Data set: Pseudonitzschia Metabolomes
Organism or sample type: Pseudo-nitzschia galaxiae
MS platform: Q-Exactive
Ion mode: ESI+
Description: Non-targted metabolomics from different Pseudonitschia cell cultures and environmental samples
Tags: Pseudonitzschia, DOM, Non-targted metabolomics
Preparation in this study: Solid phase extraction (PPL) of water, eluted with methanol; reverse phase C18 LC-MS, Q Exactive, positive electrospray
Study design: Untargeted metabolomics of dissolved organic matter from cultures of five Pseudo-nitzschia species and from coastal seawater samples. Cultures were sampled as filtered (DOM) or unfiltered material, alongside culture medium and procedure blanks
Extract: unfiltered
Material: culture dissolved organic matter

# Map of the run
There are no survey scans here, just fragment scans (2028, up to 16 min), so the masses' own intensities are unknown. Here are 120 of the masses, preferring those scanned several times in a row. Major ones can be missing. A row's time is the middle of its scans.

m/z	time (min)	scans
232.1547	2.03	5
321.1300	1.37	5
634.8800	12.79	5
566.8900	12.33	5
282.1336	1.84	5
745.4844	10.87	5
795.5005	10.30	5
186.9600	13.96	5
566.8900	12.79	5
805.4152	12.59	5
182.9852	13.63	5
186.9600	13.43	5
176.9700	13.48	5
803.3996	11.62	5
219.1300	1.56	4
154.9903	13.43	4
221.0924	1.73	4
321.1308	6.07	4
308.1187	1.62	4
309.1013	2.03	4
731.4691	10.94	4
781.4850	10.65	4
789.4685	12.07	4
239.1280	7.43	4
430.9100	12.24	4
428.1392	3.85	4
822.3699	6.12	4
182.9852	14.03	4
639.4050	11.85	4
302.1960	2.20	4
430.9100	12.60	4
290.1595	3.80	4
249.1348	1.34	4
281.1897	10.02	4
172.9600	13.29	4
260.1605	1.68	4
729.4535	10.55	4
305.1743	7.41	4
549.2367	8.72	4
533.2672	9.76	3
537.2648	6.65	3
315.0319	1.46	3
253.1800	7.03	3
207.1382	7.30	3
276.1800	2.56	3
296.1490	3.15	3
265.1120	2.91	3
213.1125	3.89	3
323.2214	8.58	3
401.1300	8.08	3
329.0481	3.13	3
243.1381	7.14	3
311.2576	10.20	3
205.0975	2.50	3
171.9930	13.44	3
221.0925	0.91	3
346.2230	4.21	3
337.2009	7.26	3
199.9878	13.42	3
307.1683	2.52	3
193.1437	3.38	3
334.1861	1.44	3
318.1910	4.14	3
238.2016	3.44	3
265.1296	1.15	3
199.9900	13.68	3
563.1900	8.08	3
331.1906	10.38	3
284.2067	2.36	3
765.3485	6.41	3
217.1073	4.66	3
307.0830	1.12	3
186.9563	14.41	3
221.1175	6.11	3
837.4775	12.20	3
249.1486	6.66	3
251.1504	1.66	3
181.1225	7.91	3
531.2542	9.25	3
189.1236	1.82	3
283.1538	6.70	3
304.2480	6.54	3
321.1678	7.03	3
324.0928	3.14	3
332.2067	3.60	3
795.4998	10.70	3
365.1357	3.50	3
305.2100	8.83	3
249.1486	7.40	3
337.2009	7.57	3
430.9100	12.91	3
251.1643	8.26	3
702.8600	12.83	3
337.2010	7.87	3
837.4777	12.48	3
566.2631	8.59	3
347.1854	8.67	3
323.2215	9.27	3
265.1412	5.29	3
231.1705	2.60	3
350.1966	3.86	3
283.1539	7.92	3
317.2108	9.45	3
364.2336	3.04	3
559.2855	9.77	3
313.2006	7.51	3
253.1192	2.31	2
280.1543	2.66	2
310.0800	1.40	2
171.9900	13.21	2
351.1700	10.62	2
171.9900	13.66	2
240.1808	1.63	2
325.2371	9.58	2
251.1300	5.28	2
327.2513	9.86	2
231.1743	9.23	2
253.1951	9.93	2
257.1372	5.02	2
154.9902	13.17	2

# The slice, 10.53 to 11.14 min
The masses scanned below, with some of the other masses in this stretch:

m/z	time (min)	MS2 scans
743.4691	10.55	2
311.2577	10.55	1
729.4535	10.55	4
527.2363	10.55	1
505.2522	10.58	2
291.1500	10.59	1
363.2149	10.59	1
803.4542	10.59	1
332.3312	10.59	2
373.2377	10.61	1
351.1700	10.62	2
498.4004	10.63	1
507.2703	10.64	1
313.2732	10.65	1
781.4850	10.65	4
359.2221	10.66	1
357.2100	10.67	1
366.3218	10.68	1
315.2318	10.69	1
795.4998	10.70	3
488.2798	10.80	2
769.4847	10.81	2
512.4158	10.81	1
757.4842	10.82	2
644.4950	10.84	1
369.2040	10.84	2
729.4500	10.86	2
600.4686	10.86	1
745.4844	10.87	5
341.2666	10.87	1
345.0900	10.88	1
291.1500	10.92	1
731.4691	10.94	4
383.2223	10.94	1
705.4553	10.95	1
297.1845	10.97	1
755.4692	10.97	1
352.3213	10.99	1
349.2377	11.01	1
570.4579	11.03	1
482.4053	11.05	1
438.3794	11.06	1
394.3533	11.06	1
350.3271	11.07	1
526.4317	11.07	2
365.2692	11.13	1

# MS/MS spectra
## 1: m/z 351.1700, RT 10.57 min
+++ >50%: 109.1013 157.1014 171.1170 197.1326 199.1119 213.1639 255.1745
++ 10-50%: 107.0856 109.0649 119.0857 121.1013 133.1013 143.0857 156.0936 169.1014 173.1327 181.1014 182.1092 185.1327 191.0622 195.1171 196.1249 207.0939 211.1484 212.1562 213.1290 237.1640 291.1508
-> Fragments with one fitting formula: 173.1327 C13H17+, 171.1170 C13H15+, 169.1014 C13H13+, 157.1014 C12H13+, 143.0857 C11H11+, 133.1013 C10H13+, 121.1013 C9H13+, 119.0857 C9H11+, 109.1013 C8H13+, 109.0649 C7H9O+, 107.0856 C8H11+. Tentative formulas, best first: C21H23N2O3+, score 0.46. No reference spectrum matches.

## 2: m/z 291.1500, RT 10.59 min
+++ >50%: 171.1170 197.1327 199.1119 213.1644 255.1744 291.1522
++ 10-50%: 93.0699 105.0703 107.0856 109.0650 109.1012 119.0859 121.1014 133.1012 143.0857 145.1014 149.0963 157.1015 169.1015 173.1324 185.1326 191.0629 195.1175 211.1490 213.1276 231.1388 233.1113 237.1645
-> Precursor loses HCl to 255.1744. Fragments with one fitting formula: 173.1324 C13H17+, 171.1170 C13H15+, 169.1015 C13H13+, 157.1015 C12H13+, 149.0963 C10H13O+, 145.1014 C11H13+, 143.0857 C11H11+, 133.1012 C10H13+, 121.1014 C9H13+, 119.0859 C9H11+, 109.1012 C8H13+, 109.0650 C7H9O+, 107.0856 C8H11+, 105.0703 C8H9+, 93.0699 C7H9+. Formula: undetermined. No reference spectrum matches.

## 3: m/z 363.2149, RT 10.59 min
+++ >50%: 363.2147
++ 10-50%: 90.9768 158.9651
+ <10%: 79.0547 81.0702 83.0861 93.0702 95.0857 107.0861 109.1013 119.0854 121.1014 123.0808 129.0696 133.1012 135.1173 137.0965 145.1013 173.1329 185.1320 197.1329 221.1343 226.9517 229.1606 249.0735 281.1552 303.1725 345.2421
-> The ion is C19H32NaO5+. Another ion of the same compound would help confirm this.

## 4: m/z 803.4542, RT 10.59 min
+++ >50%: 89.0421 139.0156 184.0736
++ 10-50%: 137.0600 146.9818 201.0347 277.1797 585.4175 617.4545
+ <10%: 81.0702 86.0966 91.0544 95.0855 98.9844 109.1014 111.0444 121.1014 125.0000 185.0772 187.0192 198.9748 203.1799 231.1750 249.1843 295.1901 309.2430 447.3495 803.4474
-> Fragments with one fitting formula: 137.0600 C8H9O2+, 121.1014 C9H13+, 95.0855 C7H11+, 86.0966 C5H12N+, 81.0702 C6H9+. Formula: undetermined. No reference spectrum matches.

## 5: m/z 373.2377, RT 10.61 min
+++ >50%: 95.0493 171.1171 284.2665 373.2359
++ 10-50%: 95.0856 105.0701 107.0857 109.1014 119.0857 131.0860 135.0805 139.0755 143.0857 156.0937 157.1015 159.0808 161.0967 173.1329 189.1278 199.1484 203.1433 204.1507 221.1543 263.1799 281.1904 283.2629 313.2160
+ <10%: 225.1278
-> The ion is C23H33O4+. Confidence 1.00.
Annotated peaks: 373.2359: C23H33O4+ (precursor) | 313.2160: C21H29O2+ | 281.1904: C20H25O+ | 263.1799: C20H23+ | 225.1278: C16H17O+ | 221.1543: C14H21O2+ | 204.1507: C14H20O+• | 203.1433: C14H19O+ | 199.1484: C15H19+ | 189.1278: C13H17O+ | 173.1329: C13H17+ | 171.1171: C13H15+ | 161.0967: C11H13O+ | 159.0808: C11H11O+ | 157.1015: C12H13+ | 156.0937: C12H12+• | 143.0857: C11H11+ | 139.0755: C8H11O2+ | 135.0805: C9H11O+ | 131.0860: C10H11+ | 119.0857: C9H11+ | 109.1014: C8H13+ | 107.0857: C8H11+ | 105.0701: C8H9+ | 95.0856: C7H11+ | 95.0493: C6H7O+

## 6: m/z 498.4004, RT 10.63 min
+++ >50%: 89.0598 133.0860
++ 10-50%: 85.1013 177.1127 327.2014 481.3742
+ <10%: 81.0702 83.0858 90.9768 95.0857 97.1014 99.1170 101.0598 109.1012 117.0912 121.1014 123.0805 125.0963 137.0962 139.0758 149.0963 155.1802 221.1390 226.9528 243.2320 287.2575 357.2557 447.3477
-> Tentatively CCCCCCCCCCCOCCOCCOCCOCCOCCOCCOCCO or a related isomer (C25H52O8, [M+NH4]+). Confidence 0.54. Class: Organooxygen compounds.
Annotated peaks: 481.3742: C25H53O8+ | 327.2014: C14H31O8+ | 243.2320: C15H31O2+ | 177.1127: C8H17O4+ | 133.0860: C6H13O3+ | 117.0912: C6H13O2+ | 101.0598: C5H9O2+ | 89.0598: C4H9O2+ | 85.1013: C6H13+

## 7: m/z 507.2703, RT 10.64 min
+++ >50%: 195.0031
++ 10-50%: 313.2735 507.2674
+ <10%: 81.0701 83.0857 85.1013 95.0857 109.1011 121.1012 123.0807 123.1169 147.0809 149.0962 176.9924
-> Likely the lipid LPG 16:0 (C22H45O9P, [M+Na]+). Confidence 0.89.
Annotated peaks: 507.2674: C22H45NaO9P+ (precursor) | 313.2735: C19H37O3+ | 195.0031: C3H9NaO6P+ | 176.9924: C3H7NaO5P+ | 149.0962: C10H13O+ | 109.1011: C8H13+ | 95.0857: C7H11+

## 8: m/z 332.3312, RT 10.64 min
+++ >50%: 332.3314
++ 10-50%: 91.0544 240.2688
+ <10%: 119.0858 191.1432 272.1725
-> Benzyl-dimethyl-tetradecylammonium, CCCCCCCCCCCCCC[N+](C)(C)Cc1ccccc1 or a close isomer (C23H42N, [M]+). Confidence 0.98.
Annotated peaks: 332.3314: C23H42N+ (precursor) | 240.2688: C16H34N+ | 119.0858: C9H11+ | 91.0544: C7H7+

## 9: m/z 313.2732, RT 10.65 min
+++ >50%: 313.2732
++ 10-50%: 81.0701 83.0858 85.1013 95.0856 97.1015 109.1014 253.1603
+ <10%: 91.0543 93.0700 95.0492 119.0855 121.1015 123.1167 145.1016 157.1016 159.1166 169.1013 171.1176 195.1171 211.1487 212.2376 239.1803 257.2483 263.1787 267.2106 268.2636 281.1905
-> Likely the lipid MG 16:0 (C19H38O4, [M+H-H2O]+). Confidence 0.74.
Annotated peaks: 313.2732: C19H37O3+ (precursor) | 257.2483: C16H33O2+ | 159.1166: C12H15+ | 145.1016: C11H13+ | 123.1167: C9H15+ | 121.1015: C9H13+ | 119.0855: C9H11+ | 109.1014: C8H13+ | 97.1015: C7H13+ | 95.0856: C7H11+ | 95.0492: C6H7O+ | 93.0700: C7H9+ | 91.0543: C7H7+ | 85.1013: C6H13+ | 83.0858: C6H11+ | 81.0701: C6H9+

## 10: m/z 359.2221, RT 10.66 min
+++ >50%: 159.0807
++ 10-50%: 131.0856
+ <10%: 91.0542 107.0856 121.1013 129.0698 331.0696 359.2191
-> The ion is C22H31O4+. Confidence 0.99.
Annotated peaks: 359.2191: C22H31O4+ (precursor) | 159.0807: C11H11O+ | 131.0856: C10H11+

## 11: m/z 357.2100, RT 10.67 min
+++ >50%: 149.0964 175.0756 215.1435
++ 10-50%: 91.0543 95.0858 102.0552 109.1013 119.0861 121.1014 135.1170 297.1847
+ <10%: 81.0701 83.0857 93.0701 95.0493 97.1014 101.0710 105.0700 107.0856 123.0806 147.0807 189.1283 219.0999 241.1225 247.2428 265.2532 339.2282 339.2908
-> Fragments with one fitting formula: 149.0964 C10H13O+, 135.1170 C10H15+, 123.0806 C8H11O+, 121.1014 C9H13+, 119.0861 C9H11+, 109.1013 C8H13+, 107.0856 C8H11+, 105.0700 C8H9+, 102.0552 C4H8NO2+, 101.0710 C4H9N2O+, 95.0858 C7H11+, 95.0493 C6H7O+, 93.0701 C7H9+, 91.0543 C7H7+, 83.0857 C6H11+, 81.0701 C6H9+. Formula: undetermined. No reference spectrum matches.

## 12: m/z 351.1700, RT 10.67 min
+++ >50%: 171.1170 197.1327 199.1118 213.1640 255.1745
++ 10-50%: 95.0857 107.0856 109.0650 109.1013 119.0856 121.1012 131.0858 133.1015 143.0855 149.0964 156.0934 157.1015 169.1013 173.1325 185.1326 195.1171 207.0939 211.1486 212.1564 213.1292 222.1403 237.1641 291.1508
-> Fragments with one fitting formula: 173.1325 C13H17+, 171.1170 C13H15+, 169.1013 C13H13+, 157.1015 C12H13+, 149.0964 C10H13O+, 143.0855 C11H11+, 133.1015 C10H13+, 131.0858 C10H11+, 121.1012 C9H13+, 119.0856 C9H11+, 109.1013 C8H13+, 109.0650 C7H9O+, 107.0856 C8H11+, 95.0857 C7H11+. Tentative formulas, best first: C21H23N2O3+, score 0.50. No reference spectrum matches.

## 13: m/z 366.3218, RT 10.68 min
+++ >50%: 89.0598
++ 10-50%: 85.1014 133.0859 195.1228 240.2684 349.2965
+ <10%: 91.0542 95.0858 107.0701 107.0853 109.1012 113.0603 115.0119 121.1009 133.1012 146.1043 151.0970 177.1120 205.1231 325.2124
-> Likely formula C19H40O5 ([M+NH4]+, ion C19H44NO5+). Confidence 0.98.
Candidates for C19H40O5 [M+NH4]+, with the chance of each: 2-[2-[2-(2-undecoxyethoxy)ethoxy]ethoxy]ethanol, CCCCCCCCCCCOCCOCCOCCOCCO: 23% | not listed: 77%
Annotated peaks: 349.2965: C19H41O5+ | 240.2684: C16H34N+ | 195.1228: C8H19O5+ | 151.0970: C6H15O4+ | 133.1012: C10H13+ | 121.1009: C9H13+ | 113.0603: C6H9O2+ | 109.1012: C8H13+ | 107.0853: C8H11+ | 107.0701: C4H11O3+ | 95.0858: C7H11+ | 91.0542: C7H7+ | 85.1014: C6H13+

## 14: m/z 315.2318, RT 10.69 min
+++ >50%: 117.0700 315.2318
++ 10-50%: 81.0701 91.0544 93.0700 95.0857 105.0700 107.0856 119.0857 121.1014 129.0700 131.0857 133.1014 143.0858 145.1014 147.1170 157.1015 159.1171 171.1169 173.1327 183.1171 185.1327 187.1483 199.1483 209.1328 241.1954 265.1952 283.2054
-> A weak lead: FA 20:5;O methyl ester, C21H32O3, [M+H-H2O]+. Confidence 0.84.
Annotated peaks: 315.2318: C21H31O2+ (precursor) | 283.2054: C20H27O+ | 265.1952: C20H25+ | 241.1954: C18H25+ | 199.1483: C15H19+ | 187.1483: C14H19+ | 185.1327: C14H17+ | 183.1171: C14H15+ | 173.1327: C13H17+ | 171.1169: C13H15+ | 159.1171: C12H15+ | 157.1015: C12H13+ | 147.1170: C11H15+ | 145.1014: C11H13+ | 143.0858: C11H11+ | 133.1014: C10H13+ | 131.0857: C10H11+ | 129.0700: C10H9+ | 121.1014: C9H13+ | 119.0857: C9H11+ | 117.0700: C9H9+ | 107.0856: C8H11+ | 105.0700: C8H9+ | 95.0857: C7H11+ | 93.0700: C7H9+ | 91.0544: C7H7+ | 81.0701: C6H9+

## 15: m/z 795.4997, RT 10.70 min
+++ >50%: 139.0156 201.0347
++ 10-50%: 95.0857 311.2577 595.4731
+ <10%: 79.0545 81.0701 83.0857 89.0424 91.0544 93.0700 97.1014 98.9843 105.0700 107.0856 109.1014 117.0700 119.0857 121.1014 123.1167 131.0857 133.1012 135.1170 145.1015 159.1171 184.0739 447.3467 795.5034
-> Fragments with one fitting formula: 135.1170 C10H15+, 131.0857 C10H11+, 121.1014 C9H13+, 105.0700 C8H9+, 95.0857 C7H11+, 93.0700 C7H9+, 91.0544 C7H7+, 81.0701 C6H9+, 79.0545 C6H7+. Formula: undetermined. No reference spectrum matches.

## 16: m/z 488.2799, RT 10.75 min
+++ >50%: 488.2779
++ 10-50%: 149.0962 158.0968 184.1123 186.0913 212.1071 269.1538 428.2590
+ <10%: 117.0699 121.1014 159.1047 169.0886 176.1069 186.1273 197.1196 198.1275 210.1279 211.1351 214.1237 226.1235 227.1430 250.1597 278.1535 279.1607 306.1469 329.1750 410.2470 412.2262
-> Tentative composition C31H38NO4+. Confidence 0.79.
Annotated peaks: 488.2779: C31H38NO4+ (precursor) | 428.2590: C29H34NO2+ | 412.2262: C28H30NO2+ | 410.2470: C29H32NO+ | 329.1750: C20H25O4+ | 278.1535: C19H20NO+ | 269.1538: C18H21O2+ | 250.1597: C18H20N+ | 227.1430: C16H19O+ | 226.1235: C15H16NO+ | 214.1237: C14H16NO+ | 212.1071: C14H14NO+ | 210.1279: C15H16N+ | 198.1275: C14H16N+ | 186.1273: C13H16N+ | 186.0913: C12H12NO+ | 184.1123: C13H14N+ | 176.1069: C11H14NO+ | 169.0886: C12H11N+• | 159.1047: C11H13N+• | 158.0968: C11H12N+ | 149.0962: C10H13O+ | 121.1014: C9H13+ | 117.0699: C9H9+

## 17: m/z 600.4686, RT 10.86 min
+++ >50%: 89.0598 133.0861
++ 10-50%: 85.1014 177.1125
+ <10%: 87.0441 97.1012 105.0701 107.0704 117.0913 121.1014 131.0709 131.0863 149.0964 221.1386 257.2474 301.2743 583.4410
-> [M+NH4]+ of C30H62O10. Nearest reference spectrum Polidocanol, CCCCCCCCCCCCOCCOCCOCCOCCOCCOCCOCCOCCOCCO; the fit is partial, so an isomer is as likely. Branching and double-bond position are not determined by this spectrum.
Annotated peaks: 583.4410: C30H63O10+ | 301.2743: C18H37O3+ | 257.2474: C16H33O2+ | 177.1125: C8H17O4+ | 133.0861: C6H13O3+ | 117.0913: C6H13O2+ | 89.0598: C4H9O2+ | 85.1014: C6H13+

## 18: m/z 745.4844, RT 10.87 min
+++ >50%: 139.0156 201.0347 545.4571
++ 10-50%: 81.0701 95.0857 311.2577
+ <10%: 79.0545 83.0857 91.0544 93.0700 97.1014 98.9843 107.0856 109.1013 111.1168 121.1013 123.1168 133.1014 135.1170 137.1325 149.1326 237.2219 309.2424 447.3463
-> Fragments with one fitting formula: 135.1170 C10H15+, 121.1013 C9H13+, 109.1013 C8H13+, 95.0857 C7H11+, 93.0700 C7H9+, 83.0857 C6H11+, 81.0701 C6H9+. Formula: undetermined. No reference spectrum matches.

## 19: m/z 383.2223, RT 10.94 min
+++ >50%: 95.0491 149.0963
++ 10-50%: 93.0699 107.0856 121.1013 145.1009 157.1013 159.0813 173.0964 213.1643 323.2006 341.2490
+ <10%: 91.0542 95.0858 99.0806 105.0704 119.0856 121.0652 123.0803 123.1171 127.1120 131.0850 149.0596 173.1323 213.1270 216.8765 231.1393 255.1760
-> The ion is C24H31O4+. Confidence 0.94.
Annotated peaks: 323.2006: C22H27O2+ | 213.1643: C16H21+ | 213.1270: C15H17O+ | 173.1323: C13H17+ | 173.0964: C12H13O+ | 159.0813: C11H11O+ | 157.1013: C12H13+ | 149.0963: C10H13O+ | 149.0596: C9H9O2+ | 145.1009: C11H13+ | 131.0850: C10H11+ | 127.1120: C8H15O+ | 123.1171: C9H15+ | 123.0803: C8H11O+ | 121.1013: C9H13+ | 121.0652: C8H9O+ | 119.0856: C9H11+ | 107.0856: C8H11+ | 105.0704: C8H9+ | 99.0806: C6H11O+ | 95.0858: C7H11+ | 95.0491: C6H7O+ | 93.0699: C7H9+ | 91.0542: C7H7+

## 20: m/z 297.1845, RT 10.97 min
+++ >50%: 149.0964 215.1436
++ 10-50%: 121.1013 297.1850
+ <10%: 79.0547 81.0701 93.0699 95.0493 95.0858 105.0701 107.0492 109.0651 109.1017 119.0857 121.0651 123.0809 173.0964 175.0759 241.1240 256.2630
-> The ion is C20H25O2+. Confidence 1.00.
Annotated peaks: 297.1850: C20H25O2+ (precursor) | 215.1436: C15H19O+ | 175.0759: C11H11O2+ | 173.0964: C12H13O+ | 149.0964: C10H13O+ | 123.0809: C8H11O+ | 121.1013: C9H13+ | 119.0857: C9H11+ | 109.0651: C7H9O+ | 105.0701: C8H9+

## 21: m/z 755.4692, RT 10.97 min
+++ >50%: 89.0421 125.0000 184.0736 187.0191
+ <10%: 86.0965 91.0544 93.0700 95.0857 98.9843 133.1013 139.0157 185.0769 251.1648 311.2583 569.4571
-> A weak lead: PC 32:6;O2, C40H68NO10P, [M+H]+. The selected precursor is its M+1 isotope peak. Confidence 0.56.

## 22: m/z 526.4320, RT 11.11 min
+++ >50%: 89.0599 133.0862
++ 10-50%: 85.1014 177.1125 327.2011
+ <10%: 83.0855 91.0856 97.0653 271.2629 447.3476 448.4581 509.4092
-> Likely formula C27H56O8 ([M+NH4]+, ion C27H60NO8+). Confidence 0.96. Class: Organooxygen compounds.
Candidates for C27H56O8 [M+NH4]+, with the chance of each: CCCCCCCCCCCCCOCCOCCOCCOCCOCCOCCOCCO: 19% | CCCCCCCCCCCC(C)OCCOCCOCCOCCOCCOCCOCCO (in silico): 10% | not listed: 71%
Annotated peaks: 327.2011: C14H31O8+ | 271.2629: C17H35O2+ | 97.0653: C6H9O+ | 85.1014: C6H13+ | 83.0855: C6H11+

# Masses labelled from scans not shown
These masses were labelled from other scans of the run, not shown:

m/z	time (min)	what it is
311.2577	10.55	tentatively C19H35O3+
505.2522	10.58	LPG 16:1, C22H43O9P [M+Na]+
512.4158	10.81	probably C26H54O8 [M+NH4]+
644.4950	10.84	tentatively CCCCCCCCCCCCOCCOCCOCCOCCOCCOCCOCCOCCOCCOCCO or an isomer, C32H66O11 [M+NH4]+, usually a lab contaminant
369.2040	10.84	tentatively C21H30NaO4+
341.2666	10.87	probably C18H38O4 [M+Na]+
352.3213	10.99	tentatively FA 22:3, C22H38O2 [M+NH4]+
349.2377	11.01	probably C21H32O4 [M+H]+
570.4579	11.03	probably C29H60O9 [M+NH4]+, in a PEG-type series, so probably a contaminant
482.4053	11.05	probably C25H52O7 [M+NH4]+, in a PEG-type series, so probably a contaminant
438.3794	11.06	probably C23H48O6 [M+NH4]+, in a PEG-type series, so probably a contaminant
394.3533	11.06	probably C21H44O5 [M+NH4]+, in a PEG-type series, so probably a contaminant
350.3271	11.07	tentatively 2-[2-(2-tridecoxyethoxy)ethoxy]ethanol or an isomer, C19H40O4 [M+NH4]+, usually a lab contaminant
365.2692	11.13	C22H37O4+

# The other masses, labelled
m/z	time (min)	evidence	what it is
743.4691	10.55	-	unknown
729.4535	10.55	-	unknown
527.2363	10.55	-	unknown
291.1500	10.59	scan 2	unknown
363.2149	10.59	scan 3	probably C19H32NaO5+
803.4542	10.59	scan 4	unknown
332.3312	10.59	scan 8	Benzyl-dimethyl-tetradecylammonium or an isomer, C23H42N [M]+, usually a lab contaminant
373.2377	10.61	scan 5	C23H33O4+
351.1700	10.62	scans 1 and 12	unknown
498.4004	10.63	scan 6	tentatively CCCCCCCCCCCOCCOCCOCCOCCOCCOCCOCCO or an isomer, C25H52O8 [M+NH4]+, usually a lab contaminant
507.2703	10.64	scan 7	likely LPG 16:0, C22H45O9P [M+Na]+
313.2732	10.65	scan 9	likely MG 16:0, C19H38O4 [M+H-H2O]+
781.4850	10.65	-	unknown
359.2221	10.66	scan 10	C22H31O4+
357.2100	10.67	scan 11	unknown
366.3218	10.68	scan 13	probably C19H40O5 [M+NH4]+
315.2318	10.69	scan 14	tentatively FA 20:5;O methyl ester, C21H32O3 [M+H-H2O]+
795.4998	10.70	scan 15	unknown
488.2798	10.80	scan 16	tentatively C31H38NO4+
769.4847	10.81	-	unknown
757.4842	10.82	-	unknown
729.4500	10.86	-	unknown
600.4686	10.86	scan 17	tentatively Polidocanol or an isomer, C30H62O10 [M+NH4]+, usually a lab contaminant
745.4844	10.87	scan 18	unknown
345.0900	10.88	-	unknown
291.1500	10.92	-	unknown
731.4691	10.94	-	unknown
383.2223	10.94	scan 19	C24H31O4+
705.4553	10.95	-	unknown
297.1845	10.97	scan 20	C20H25O2+
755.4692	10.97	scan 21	perhaps an isotope peak of C40H69NO10P+
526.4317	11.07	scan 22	probably C27H56O8 [M+NH4]+, in a PEG-type series, so probably a contaminant